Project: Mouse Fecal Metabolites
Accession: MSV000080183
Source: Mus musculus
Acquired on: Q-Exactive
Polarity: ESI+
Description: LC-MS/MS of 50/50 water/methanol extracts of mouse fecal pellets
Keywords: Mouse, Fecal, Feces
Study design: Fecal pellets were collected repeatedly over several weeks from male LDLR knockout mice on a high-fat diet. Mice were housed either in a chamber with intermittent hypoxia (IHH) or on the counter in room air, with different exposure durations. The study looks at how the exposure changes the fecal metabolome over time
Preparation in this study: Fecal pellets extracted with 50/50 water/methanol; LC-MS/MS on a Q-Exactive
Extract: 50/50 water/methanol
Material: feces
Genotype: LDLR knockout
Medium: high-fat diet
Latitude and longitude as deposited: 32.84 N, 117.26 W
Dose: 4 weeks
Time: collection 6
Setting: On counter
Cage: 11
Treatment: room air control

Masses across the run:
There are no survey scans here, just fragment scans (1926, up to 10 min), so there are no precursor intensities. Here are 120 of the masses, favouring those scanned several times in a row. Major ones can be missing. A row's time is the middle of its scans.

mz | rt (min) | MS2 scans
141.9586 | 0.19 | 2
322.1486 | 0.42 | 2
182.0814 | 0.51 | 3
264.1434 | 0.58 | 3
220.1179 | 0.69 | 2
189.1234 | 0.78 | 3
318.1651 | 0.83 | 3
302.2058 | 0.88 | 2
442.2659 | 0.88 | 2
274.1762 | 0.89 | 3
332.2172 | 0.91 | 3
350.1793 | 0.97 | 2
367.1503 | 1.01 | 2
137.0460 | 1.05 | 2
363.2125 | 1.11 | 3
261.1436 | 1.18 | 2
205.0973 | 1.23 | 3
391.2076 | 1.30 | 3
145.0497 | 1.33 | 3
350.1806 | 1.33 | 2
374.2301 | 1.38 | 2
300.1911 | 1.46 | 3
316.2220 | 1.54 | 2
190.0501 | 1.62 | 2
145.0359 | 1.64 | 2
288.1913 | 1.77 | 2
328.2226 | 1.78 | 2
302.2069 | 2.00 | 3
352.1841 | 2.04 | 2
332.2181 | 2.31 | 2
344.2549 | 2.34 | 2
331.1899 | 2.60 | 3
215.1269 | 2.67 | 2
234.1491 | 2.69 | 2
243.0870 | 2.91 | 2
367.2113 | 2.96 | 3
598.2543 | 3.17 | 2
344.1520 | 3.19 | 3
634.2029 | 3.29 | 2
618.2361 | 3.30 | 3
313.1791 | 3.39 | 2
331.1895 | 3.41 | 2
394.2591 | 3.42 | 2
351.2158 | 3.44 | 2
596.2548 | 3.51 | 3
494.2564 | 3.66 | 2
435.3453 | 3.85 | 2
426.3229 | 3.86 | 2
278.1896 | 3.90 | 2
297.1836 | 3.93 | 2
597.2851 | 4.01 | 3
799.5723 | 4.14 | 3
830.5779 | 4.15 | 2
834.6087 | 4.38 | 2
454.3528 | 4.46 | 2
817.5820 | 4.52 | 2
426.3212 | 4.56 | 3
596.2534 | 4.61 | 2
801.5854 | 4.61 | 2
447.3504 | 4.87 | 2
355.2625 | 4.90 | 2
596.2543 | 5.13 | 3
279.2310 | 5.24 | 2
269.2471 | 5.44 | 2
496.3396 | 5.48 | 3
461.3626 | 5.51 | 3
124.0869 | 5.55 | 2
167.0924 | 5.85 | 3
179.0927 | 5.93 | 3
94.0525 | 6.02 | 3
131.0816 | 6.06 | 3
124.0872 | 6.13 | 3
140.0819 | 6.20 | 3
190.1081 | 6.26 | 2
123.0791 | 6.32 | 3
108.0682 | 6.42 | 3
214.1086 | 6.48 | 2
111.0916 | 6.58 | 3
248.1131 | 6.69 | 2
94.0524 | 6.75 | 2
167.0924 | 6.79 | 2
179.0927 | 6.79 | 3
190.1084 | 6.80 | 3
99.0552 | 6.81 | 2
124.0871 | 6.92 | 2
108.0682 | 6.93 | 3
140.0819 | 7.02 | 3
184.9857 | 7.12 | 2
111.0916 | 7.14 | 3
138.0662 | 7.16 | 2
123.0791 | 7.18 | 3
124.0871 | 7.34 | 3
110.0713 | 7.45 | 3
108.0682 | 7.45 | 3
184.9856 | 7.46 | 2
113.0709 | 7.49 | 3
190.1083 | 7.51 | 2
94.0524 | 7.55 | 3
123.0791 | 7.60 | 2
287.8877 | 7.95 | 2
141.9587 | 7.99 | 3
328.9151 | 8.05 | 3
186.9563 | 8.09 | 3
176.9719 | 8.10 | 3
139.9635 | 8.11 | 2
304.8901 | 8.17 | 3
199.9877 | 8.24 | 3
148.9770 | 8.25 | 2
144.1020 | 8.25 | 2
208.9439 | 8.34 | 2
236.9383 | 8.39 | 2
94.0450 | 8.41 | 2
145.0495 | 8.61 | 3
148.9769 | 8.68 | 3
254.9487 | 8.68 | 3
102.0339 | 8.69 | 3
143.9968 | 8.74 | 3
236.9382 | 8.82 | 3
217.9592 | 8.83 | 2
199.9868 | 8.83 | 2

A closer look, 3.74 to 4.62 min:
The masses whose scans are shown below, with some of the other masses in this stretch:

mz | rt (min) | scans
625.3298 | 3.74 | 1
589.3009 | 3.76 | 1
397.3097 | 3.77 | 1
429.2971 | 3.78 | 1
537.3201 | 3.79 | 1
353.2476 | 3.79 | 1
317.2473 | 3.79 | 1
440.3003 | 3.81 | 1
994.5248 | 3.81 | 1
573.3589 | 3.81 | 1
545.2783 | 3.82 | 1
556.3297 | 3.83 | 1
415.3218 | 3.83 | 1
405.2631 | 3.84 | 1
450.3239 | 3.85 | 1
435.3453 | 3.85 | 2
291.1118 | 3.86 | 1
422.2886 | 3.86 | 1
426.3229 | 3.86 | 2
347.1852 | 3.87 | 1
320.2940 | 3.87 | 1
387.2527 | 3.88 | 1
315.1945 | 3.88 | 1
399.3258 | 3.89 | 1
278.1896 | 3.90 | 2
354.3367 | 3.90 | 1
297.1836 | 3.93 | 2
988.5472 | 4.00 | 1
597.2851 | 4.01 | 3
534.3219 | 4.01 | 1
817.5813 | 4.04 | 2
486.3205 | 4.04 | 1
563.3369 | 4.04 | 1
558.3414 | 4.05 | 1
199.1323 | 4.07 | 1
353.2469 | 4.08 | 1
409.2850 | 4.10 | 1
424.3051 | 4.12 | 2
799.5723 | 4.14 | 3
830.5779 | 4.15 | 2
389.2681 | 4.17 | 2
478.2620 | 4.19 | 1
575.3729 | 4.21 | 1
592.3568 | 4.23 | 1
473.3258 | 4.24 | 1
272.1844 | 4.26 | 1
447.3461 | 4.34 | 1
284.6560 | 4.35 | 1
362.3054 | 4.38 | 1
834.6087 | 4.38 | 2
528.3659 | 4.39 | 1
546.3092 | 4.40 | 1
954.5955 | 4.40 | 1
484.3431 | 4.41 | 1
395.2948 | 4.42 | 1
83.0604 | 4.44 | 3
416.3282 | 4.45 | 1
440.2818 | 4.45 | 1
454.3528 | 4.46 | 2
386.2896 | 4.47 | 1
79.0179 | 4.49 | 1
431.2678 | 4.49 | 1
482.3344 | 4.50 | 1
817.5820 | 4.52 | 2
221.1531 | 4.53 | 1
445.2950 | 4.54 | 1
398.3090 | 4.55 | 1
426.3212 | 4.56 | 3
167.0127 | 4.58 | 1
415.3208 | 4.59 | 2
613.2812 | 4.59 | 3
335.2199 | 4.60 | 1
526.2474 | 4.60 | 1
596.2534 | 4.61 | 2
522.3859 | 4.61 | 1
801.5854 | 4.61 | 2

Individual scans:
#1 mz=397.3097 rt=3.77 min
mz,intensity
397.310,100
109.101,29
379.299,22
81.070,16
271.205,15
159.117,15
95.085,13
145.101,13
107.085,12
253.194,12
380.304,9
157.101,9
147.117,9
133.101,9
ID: The ion is C27H41O2+.
Fragment ions: 81.070: C6H9+; 95.085: C7H11+; 107.085: C8H11+; 109.101: C8H13+; 133.101: C10H13+; 145.101: C11H13+; 147.117: C11H15+; 157.101: C12H13+; 159.117: C12H15+; 253.194: C19H25+; 271.205: C19H27O+; 379.299: C27H39O+ (H2O lost); 397.310: C27H41O2+ (precursor)

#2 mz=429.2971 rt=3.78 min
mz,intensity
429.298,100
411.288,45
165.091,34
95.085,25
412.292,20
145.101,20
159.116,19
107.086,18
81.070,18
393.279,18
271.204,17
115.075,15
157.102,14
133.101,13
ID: The ion is C27H41O4+. Class: Steroids and steroid derivatives.
Fragment ions: 81.070: C6H9+; 95.085: C7H11+; 107.086: C8H11+; 115.075: C6H11O2+; 133.101: C10H13+; 145.101: C11H13+; 157.102: C12H13+; 159.116: C12H15+; 165.091: C10H13O2+; 271.204: C19H27O+; 393.279: C27H37O2+ (2 H2O lost); 411.288: C27H39O3+ (H2O lost); 429.298: C27H41O4+ (precursor)

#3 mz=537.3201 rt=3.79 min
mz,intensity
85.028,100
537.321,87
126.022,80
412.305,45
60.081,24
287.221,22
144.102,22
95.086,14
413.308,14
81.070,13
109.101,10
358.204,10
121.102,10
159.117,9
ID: Likely formula C25H48N2O8S ([M+H]+, ion C25H49N2O8S+). Class: Fatty Acyls.
Fragment ions: 60.081: C3H10N+; 81.070: C6H9+; 85.028: C4H5O2+; 95.086: C7H11+; 109.101: C8H13+; 126.022: C2H8NO3S+; 144.102: C7H14NO2+; 159.117: C12H15+; 287.221: C16H31O4+; 358.204: C18H32NO4S+; 412.305: C23H42NO5+; 537.321: C25H49N2O8S+ (precursor)
Possible structures for C25H48N2O8S [M+H]+ (probability): C[N+](C)(C)CC(CC(=O)[O-])OC(=O)CCCCCCCCCCCCCCC(=O)NCCS(=O)(=O)O (in silico) (21%); none of these (79%)

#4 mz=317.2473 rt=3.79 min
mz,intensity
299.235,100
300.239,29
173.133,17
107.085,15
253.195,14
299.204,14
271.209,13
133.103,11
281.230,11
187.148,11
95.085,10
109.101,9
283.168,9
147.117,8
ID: The ion is C21H33O2+.
Fragment ions: 95.085: C7H11+; 107.085: C8H11+; 109.101: C8H13+; 147.117: C11H15+; 173.133: C13H17+; 187.148: C14H19+; 253.195: C19H25+; 299.235: C21H31O+ (H2O lost)

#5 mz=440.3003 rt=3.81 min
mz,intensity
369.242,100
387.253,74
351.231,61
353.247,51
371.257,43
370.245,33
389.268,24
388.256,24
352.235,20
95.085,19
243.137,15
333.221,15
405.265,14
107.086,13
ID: Likely formula C24H38O6 ([M+NH4]+, ion C24H42NO6+).
Fragment ions: 95.085: C7H11+; 107.086: C8H11+; 351.231: C24H31O2+; 369.242: C24H33O3+; 387.253: C24H35O4+ (2 H2O + NH3 lost); 405.265: C24H37O5+ (H2O + NH3 lost)
Possible structures for C24H38O6 [M+NH4]+ (probability): CC(CCC(=O)O)C1CCC2C3C(=O)C(O)C4CC(O)CCC4(C)C3CC(O)C12C (8%); CC(CCC(=O)O)C1CCC2C3C(O)CC4CC(O)CCC4(C)C3C(O)C(=O)C12C (5%); none of these (87%)

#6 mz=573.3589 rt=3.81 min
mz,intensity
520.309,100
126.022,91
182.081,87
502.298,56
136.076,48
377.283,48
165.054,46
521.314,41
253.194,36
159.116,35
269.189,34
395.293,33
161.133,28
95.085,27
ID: Likely formula C29H49NO7S ([M+NH4]+, ion C29H53N2O7S+). Class: Steroids and steroid derivatives.
Fragment ions: 95.085: C7H11+; 126.022: C2H8NO3S+; 136.076: C8H10NO+; 159.116: C12H15+; 161.133: C12H17+; 165.054: C9H9O3+; 182.081: C9H12NO3+; 253.194: C19H25+; 269.189: C19H25O+; 502.298: C29H44NO4S+; 520.309: C29H46NO5S+ (2 H2O + NH3 lost)

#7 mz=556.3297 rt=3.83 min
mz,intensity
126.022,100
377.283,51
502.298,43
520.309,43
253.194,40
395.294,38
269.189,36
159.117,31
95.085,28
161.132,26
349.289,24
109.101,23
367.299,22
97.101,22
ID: Elutes with scan 6, and the two masses fit one molecule, C29H49NO7S, as [M+NH4]+ there and [M+H]+ here. So this ion is probably C29H50NO7S+.
Fragment ions: 95.085: C7H11+; 97.101: C7H13+; 109.101: C8H13+; 126.022: C2H8NO3S+; 159.117: C12H15+; 161.132: C12H17+; 253.194: C19H25+; 269.189: C19H25O+; 349.289: C26H37+; 367.299: C26H39O+; 377.283: C27H37O+; 395.294: C27H39O2+; 502.298: C29H44NO4S+ (3 H2O lost); 520.309: C29H46NO5S+ (2 H2O lost)

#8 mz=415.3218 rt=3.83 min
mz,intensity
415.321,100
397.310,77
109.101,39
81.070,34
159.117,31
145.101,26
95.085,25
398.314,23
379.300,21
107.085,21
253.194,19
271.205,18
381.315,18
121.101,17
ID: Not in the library, but it fragments like zymosterone (CC(C)=CCCC(C)C1CCC2C3=C(CCC21C)C1(C)CCC(=O)CC1CC3) offset by +31.9898 = +O2. So [M+H]+ of C27H42O3. Suggests two more oxygens. The scaffold is a hypothesis.
Fragment ions: 81.070: C6H9+; 95.085: C7H11+; 107.085: C8H11+; 109.101: C8H13+; 121.101: C9H13+; 145.101: C11H13+; 159.117: C12H15+; 253.194: C19H25+; 271.205: C19H27O+; 397.310: C27H41O2+ (H2O lost); 415.321: C27H43O3+ (precursor)

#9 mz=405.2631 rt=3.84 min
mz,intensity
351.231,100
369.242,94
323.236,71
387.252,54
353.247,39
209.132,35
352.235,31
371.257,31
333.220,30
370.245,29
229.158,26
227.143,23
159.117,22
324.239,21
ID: Comes out with scan 5, and together they fit one molecule, C24H38O6, as [M+NH4]+ there and [M+H-H2O]+ here. That would make the ion C24H37O5+.
Fragment ions: 159.117: C12H15+; 209.132: C16H17+; 227.143: C16H19O+; 229.158: C16H21O+; 323.236: C23H31O+; 333.220: C24H29O+; 351.231: C24H31O2+ (3 H2O lost); 369.242: C24H33O3+ (2 H2O lost); 387.252: C24H35O4+ (H2O lost)

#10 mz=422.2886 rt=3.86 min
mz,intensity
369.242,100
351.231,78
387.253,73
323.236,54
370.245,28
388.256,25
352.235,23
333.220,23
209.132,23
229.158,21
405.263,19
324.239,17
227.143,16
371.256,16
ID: [M+NH4]+ of C24H36O5; a weak lead is 3a-7,12-diketo-cholanic-acid, CC(CCC(=O)O)C1CCC2C3C(=O)CC4CC(O)CCC4(C)C3CC(=O)C12C or something close to it. Class: Steroids and steroid derivatives.
Fragment ions: 209.132: C16H17+; 227.143: C16H19O+; 229.158: C16H21O+; 323.236: C23H31O+; 333.220: C24H29O+; 351.231: C24H31O2+; 369.242: C24H33O3+ (2 H2O + NH3 lost); 387.253: C24H35O4+ (H2O + NH3 lost); 405.263: C24H37O5+ (NH3 lost)
Possible structures for C24H36O5 [M+NH4]+ (probability): 3a-7,12-diketo-cholanic-acid, CC(CCC(=O)O)C1CCC2C3C(=O)CC4CC(O)CCC4(C)C3CC(=O)C12C (34%); 3alpha-Hydroxy-1,7-dioxo-5beta-cholan-24-oic Acid, CC(CCC(=O)O)C1CCC2C3C(=O)CC4CC(O)CC(=O)C4(C)C3CCC12C (5%); CC(CCC(=O)O)C1CCC2C3CC(=O)C4CC(=O)CCC4(C)C3CC(O)C12C (3%); none of these (58%)

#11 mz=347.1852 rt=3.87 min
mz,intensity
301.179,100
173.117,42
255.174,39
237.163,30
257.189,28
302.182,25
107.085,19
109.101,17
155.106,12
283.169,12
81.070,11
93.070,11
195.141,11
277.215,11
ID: Likely formula C20H26O5 ([M+H]+, ion C20H27O5+).
Fragment ions: 81.070: C6H9+; 93.070: C7H9+; 107.085: C8H11+; 109.101: C8H13+; 155.106: C9H15O2+; 173.117: C9H17O3+; 237.163: C18H21+; 255.174: C18H23O+ (C2H4O4 lost); 257.189: C18H25O+ (C2H2O4 lost); 283.169: C19H23O2+ (CH2O2 + H2O lost); 301.179: C19H25O3+ (CH2O2 lost)

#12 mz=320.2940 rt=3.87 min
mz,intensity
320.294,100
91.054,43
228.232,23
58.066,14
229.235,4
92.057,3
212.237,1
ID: Likely formula C21H38NO ([M]+, ion C21H38NO+).
Fragment ions: 58.066: C3H8N+; 91.054: C7H7+; 228.232: C14H30NO+ (C7H8 lost); 320.294: C21H38NO+ (precursor)
Possible structures for C21H38NO [M]+ (probability): benzyl-(12-hydroxydodecyl)-dimethylazanium, C[N+](C)(CCCCCCCCCCCCO)Cc1ccccc1 (48%); benzyl-(2-hydroxydodecyl)-dimethylazanium, CCCCCCCCCCC(O)C[N+](C)(C)Cc1ccccc1 (12%); benzyl-(11-hydroxydodecyl)-dimethylazanium, CC(O)CCCCCCCCCC[N+](C)(C)Cc1ccccc1 (10%); none of these (30%)

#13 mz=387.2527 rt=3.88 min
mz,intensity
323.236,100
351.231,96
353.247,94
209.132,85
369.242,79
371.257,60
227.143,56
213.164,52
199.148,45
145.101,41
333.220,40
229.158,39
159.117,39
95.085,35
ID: Appears at about the same time as scan 10, and together they fit one molecule, C24H36O5, as [M+NH4]+ there and [M+H-H2O]+ here. So this ion is probably C24H35O4+.
Fragment ions: 95.085: C7H11+; 145.101: C11H13+; 159.117: C12H15+; 199.148: C15H19+; 209.132: C16H17+; 213.164: C16H21+; 227.143: C16H19O+; 229.158: C16H21O+; 323.236: C23H31O+ (CH2O2 + H2O lost); 333.220: C24H29O+ (3 H2O lost); 351.231: C24H31O2+ (2 H2O lost); 369.242: C24H33O3+ (H2O lost)

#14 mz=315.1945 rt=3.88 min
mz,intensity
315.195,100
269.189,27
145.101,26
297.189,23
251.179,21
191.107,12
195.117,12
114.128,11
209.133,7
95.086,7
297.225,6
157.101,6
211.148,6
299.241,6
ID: The ion is C20H27O3+.
Fragment ions: 95.086: C7H11+; 145.101: C11H13+; 157.101: C12H13+; 191.107: C12H15O2+; 195.117: C15H15+; 209.133: C16H17+; 211.148: C16H19+; 251.179: C19H23+ (CH2O2 + H2O lost); 269.189: C19H25O+ (CH2O2 lost); 315.195: C20H27O3+ (precursor)
Possible structures (probability): CC(C)(O)c1ccc2c(c1)C(O)CC1C(C)(C(=O)O)CCCC21C as [M+H-H2O]+ (27%); 15-Hydroxy-6-en-dehydroabietic acid, CC(C)(O)c1ccc2c(c1)C=CC1C(C)(C(=O)O)CCCC21C as [M+H]+ (4%); CC(C)(O)c1ccc2c(c1)CCC1C(C)(C(=O)O)CCC(O)C21C as [M+H-H2O]+ (3%); none of these (66%)

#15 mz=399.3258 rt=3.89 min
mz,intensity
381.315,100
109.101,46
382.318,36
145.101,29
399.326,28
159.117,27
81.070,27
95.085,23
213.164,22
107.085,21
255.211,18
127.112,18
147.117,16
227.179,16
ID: The ion is C27H43O2+. Class: Steroids and steroid derivatives.
Fragment ions: 81.070: C6H9+; 95.085: C7H11+; 107.085: C8H11+; 109.101: C8H13+; 127.112: C8H15O+; 145.101: C11H13+; 147.117: C11H15+; 159.117: C12H15+; 213.164: C16H21+; 227.179: C17H23+; 255.211: C19H27+; 381.315: C27H41O+ (H2O lost); 399.326: C27H43O2+ (precursor)

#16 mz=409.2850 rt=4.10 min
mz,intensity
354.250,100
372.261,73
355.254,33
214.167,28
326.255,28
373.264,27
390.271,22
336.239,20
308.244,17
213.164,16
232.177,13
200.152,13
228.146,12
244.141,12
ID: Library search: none. Formula: undetermined.

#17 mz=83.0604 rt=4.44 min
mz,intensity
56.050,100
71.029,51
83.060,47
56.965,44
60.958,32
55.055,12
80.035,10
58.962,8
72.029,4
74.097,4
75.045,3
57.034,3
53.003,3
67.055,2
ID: The ion is C4H7N2+. This scan alone may not settle the call.

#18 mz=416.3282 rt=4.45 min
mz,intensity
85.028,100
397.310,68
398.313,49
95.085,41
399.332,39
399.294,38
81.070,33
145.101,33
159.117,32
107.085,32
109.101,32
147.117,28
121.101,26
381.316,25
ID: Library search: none. Formula: undetermined. Fragments with one fitting formula: 159.117 C12H15+, 147.117 C11H15+, 145.101 C11H13+, 121.101 C9H13+, 109.101 C8H13+, 107.085 C8H11+, 95.085 C7H11+, 85.028 C4H5O2+, 81.070 C6H9+.

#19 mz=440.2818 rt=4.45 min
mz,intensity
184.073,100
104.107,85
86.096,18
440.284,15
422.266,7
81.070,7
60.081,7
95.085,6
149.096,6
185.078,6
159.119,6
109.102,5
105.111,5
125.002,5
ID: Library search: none. Formula: undetermined. Fragments with one fitting formula: 104.107 C5H14NO+, 95.085 C7H11+, 86.096 C5H12N+, 81.070 C6H9+, 60.081 C3H10N+.

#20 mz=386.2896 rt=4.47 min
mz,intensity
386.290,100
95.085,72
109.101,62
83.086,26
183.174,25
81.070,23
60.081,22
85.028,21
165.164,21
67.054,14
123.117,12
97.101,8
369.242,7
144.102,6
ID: Ion formula probably C21H40NO5+.
Fragment ions: 60.081: C3H10N+; 67.054: C5H7+; 81.070: C6H9+; 83.086: C6H11+; 85.028: C4H5O2+; 95.085: C7H11+; 97.101: C7H13+; 109.101: C8H13+; 123.117: C9H15+; 144.102: C7H14NO2+; 165.164: C12H21+; 183.174: C12H23O+; 386.290: C21H40NO5+ (precursor)

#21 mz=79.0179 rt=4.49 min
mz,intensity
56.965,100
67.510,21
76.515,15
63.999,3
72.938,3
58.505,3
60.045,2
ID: Ion formula probably C5H3O+. Possibly formed in the source. Some main peaks are unassigned, so the spectrum may be mixed.

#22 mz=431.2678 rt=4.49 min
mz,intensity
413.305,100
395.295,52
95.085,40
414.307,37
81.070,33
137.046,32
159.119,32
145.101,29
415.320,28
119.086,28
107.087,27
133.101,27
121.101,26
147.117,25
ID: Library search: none. Formula: undetermined. Fragments with one fitting formula: 147.117 C11H15+, 145.101 C11H13+, 133.101 C10H13+, 121.101 C9H13+, 119.086 C9H11+, 95.085 C7H11+, 81.070 C6H9+.

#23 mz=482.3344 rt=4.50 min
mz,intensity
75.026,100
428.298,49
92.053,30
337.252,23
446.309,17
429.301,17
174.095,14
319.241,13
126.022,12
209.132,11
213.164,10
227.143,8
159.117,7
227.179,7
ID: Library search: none. Formula: undetermined. Fragments with one fitting formula: 159.117 C12H15+.

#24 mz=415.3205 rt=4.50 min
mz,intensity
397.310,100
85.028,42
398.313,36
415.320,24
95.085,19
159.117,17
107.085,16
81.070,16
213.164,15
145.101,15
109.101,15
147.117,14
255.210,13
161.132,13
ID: [M+H-2H2O]+ of C27H46O5; probably trihydroxycholestanoic acid, CC(CCCC(C)C1CCC2C3C(O)CC4CC(O)CCC4(C)C3CC(O)C12C)C(=O)O or a near isomer. Class: Steroids and steroid derivatives.
Fragment ions: 81.070: C6H9+; 85.028: C4H5O2+; 95.085: C7H11+; 107.085: C8H11+; 109.101: C8H13+; 145.101: C11H13+; 147.117: C11H15+; 159.117: C12H15+; 161.132: C12H17+; 213.164: C16H21+; 255.210: C19H27+; 397.310: C27H41O2+ (H2O lost); 415.320: C27H43O3+ (precursor)
Possible structures for C27H46O5 [M+H-2H2O]+ (probability): trihydroxycholestanoic acid, CC(CCCC(C)C1CCC2C3C(O)CC4CC(O)CCC4(C)C3CC(O)C12C)C(=O)O (21%); CC(CCCC(C)C1CC(O)C2C3C(O)CC4CC(O)CCC4(C)C3CCC12C)C(=O)O (6%); CCC1C(O)C2C(CC(O)C3(C)C(C(C)CC(C)C(=O)O)CCC23)C2(C)CCC(O)CC12 (4%); none of these (69%)

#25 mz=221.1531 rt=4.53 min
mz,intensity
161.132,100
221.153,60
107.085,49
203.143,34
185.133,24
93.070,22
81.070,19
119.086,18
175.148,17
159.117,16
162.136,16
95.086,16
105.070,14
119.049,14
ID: Likely formula C14H20O2 ([M+H]+, ion C14H21O2+).
Fragment ions: 81.070: C6H9+; 93.070: C7H9+; 95.086: C7H11+; 105.070: C8H9+; 107.085: C8H11+; 119.049: C8H7O+; 119.086: C9H11+; 159.117: C12H15+ (C2H6O2 lost); 161.132: C12H17+ (C2H4O2 lost); 175.148: C13H19+ (CH2O2 lost); 185.133: C14H17+ (2 H2O lost); 203.143: C14H19O+ (H2O lost); 221.153: C14H21O2+ (precursor)

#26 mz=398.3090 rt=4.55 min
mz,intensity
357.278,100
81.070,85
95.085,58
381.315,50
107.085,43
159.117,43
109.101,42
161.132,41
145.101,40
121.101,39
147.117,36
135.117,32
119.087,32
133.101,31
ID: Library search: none. Formula: undetermined. Fragments with one fitting formula: 161.132 C12H17+, 159.117 C12H15+, 147.117 C11H15+, 145.101 C11H13+, 135.117 C10H15+, 133.101 C10H13+, 121.101 C9H13+, 109.101 C8H13+, 107.085 C8H11+, 95.085 C7H11+, 81.070 C6H9+.

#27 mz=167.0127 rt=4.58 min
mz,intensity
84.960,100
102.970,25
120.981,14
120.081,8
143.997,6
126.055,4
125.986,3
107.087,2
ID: Likely inorganic or metal-containing ion.

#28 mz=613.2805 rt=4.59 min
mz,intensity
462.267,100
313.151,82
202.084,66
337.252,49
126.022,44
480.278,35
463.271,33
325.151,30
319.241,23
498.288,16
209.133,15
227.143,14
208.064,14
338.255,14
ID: [M+NH4]+ of C26H45NO10S2; a weak lead is 3-Sulfocholyltaurine, CC(CCC(=O)NCCS(=O)(=O)O)C1CCC2C3C(O)CC4CC(OS(=O)(=O)O)CCC4(C)C3CC(O)C12C or something close to it. Class: Steroids and steroid derivatives.
Fragment ions: 126.022: C2H8NO3S+; 208.064: C7H14NO4S+; 227.143: C16H19O+; 325.151: C14H29O4S2+; 462.267: C22H40NO9+; 480.278: C22H42NO10+
Possible structures for C26H45NO10S2 [M+NH4]+ (probability): 3-Sulfocholyltaurine, CC(CCC(=O)NCCS(=O)(=O)O)C1CCC2C3C(O)CC4CC(OS(=O)(=O)O)CCC4(C)C3CC(O)C12C (16%); CC(CCC(=O)NCCS(=O)(=O)O)C1CCC2C3C(OS(=O)(=O)O)CC4CC(O)CCC4(C)C3CC(O)C12C (4%); none of these (80%)

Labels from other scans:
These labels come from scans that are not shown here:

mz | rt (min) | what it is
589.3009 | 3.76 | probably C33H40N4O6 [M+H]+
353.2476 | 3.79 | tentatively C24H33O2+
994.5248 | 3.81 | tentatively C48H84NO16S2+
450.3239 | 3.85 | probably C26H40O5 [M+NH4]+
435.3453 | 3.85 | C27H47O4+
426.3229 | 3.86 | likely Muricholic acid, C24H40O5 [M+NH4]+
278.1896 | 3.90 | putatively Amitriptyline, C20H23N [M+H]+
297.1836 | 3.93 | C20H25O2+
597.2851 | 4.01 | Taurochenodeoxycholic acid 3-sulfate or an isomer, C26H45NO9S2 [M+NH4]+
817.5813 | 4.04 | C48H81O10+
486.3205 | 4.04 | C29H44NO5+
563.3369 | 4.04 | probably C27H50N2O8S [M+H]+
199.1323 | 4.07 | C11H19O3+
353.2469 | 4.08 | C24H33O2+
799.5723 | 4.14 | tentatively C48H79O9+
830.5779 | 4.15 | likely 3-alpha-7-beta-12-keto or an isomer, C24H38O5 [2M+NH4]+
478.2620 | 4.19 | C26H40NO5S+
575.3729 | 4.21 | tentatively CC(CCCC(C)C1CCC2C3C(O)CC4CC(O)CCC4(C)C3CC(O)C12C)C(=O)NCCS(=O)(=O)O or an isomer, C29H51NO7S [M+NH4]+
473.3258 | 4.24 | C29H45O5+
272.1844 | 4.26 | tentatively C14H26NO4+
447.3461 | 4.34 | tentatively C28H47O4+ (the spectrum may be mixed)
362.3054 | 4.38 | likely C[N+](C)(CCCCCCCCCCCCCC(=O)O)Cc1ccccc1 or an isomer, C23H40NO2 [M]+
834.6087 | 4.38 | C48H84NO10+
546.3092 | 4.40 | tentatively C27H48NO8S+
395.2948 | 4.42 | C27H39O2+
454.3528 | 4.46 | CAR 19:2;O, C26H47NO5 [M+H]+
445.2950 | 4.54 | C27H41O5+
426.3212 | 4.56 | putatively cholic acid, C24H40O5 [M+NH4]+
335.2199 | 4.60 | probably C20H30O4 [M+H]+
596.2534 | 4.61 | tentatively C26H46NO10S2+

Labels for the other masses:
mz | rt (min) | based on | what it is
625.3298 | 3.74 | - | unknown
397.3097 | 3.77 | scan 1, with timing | probably [M+H-H2O]+ of the molecule that gives 415.3218 (C27H42O3)
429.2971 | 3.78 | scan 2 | C27H41O4+
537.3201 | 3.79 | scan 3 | probably C25H48N2O8S [M+H]+
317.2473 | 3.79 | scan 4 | C21H33O2+
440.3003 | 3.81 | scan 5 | probably C24H38O6 [M+NH4]+
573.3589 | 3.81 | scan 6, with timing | probably [M+NH4]+ of the molecule that gives 556.3297 (C29H49NO7S)
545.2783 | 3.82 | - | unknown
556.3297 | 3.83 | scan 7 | probably C29H49NO7S [M+H]+
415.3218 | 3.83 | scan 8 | probably C27H42O3 [M+H]+
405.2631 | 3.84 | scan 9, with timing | probably [M+H]+ of the molecule that gives 422.2886 (tentatively 3a-7,12-diketo-cholanic-acid or an isomer)
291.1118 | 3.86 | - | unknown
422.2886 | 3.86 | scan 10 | tentatively 3a-7,12-diketo-cholanic-acid or an isomer, C24H36O5 [M+NH4]+
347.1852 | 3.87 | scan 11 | probably C20H26O5 [M+H]+
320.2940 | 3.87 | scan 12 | probably C21H38NO [M]+
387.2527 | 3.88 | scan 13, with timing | probably [M+H-H2O]+ of the molecule that gives 422.2886 (tentatively 3a-7,12-diketo-cholanic-acid or an isomer)
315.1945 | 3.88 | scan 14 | C20H27O3+
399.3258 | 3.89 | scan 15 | C27H43O2+
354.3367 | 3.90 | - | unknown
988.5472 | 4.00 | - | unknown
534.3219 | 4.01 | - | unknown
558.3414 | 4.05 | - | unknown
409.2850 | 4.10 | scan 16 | unknown
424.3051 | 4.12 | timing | probably [M+NH4]+ of the molecule that gives 830.5779 (likely 3-alpha-7-beta-12-keto or an isomer)
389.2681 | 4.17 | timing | probably [M+H-H2O]+ of the molecule that gives 830.5779 (likely 3-alpha-7-beta-12-keto or an isomer)
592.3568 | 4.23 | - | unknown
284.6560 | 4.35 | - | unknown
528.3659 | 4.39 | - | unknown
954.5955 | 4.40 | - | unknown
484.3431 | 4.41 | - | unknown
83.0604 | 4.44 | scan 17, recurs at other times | probably C4H7N2+ (perhaps background, or a peak's tail)
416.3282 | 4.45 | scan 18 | unknown
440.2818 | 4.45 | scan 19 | unknown
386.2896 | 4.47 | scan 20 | tentatively C21H40NO5+
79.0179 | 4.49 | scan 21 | tentatively C5H3O+ (the spectrum may be mixed)
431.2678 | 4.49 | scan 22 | unknown
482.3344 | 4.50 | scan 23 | unknown
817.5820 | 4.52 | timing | probably [2M+H]+ of the molecule that gives 426.3212 (putatively cholic acid)
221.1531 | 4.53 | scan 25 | probably C14H20O2 [M+H]+
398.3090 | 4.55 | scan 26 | unknown
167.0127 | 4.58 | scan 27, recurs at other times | probably an inorganic or metal-containing ion (perhaps background, or a peak's tail)
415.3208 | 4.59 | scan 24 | likely trihydroxycholestanoic acid or an isomer, C27H46O5 [M+H-2H2O]+
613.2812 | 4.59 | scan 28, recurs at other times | tentatively 3-Sulfocholyltaurine or an isomer, C26H45NO10S2 [M+NH4]+ (perhaps background, or a peak's tail)
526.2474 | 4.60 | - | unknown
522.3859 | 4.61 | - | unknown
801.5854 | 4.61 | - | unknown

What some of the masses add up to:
- At 3.83 min, 2 masses probably come from one molecule, C29H49NO7S: 556.3297 [M+H]+ and 573.3589 [M+NH4]+.
- At 3.83 min, 2 masses probably come from one molecule, C27H42O3: 415.3218 [M+H]+ and 397.3097 [M+H-H2O]+.
- At 3.86 min, 3 masses probably come from one molecule, tentatively 3a-7,12-diketo-cholanic-acid or an isomer (C24H36O5): 422.2886 [M+NH4]+, 405.2631 [M+H]+ and 387.2527 [M+H-H2O]+.
- At 4.15 min, 3 masses probably come from one molecule, likely 3-alpha-7-beta-12-keto or an isomer (C24H38O5): 830.5779 [2M+NH4]+, 424.3051 [M+NH4]+ and 389.2681 [M+H-H2O]+.
- At 4.56 min, 2 masses probably come from one molecule, putatively cholic acid (C24H40O5): 426.3212 [M+NH4]+ and 817.5820 [2M+H]+.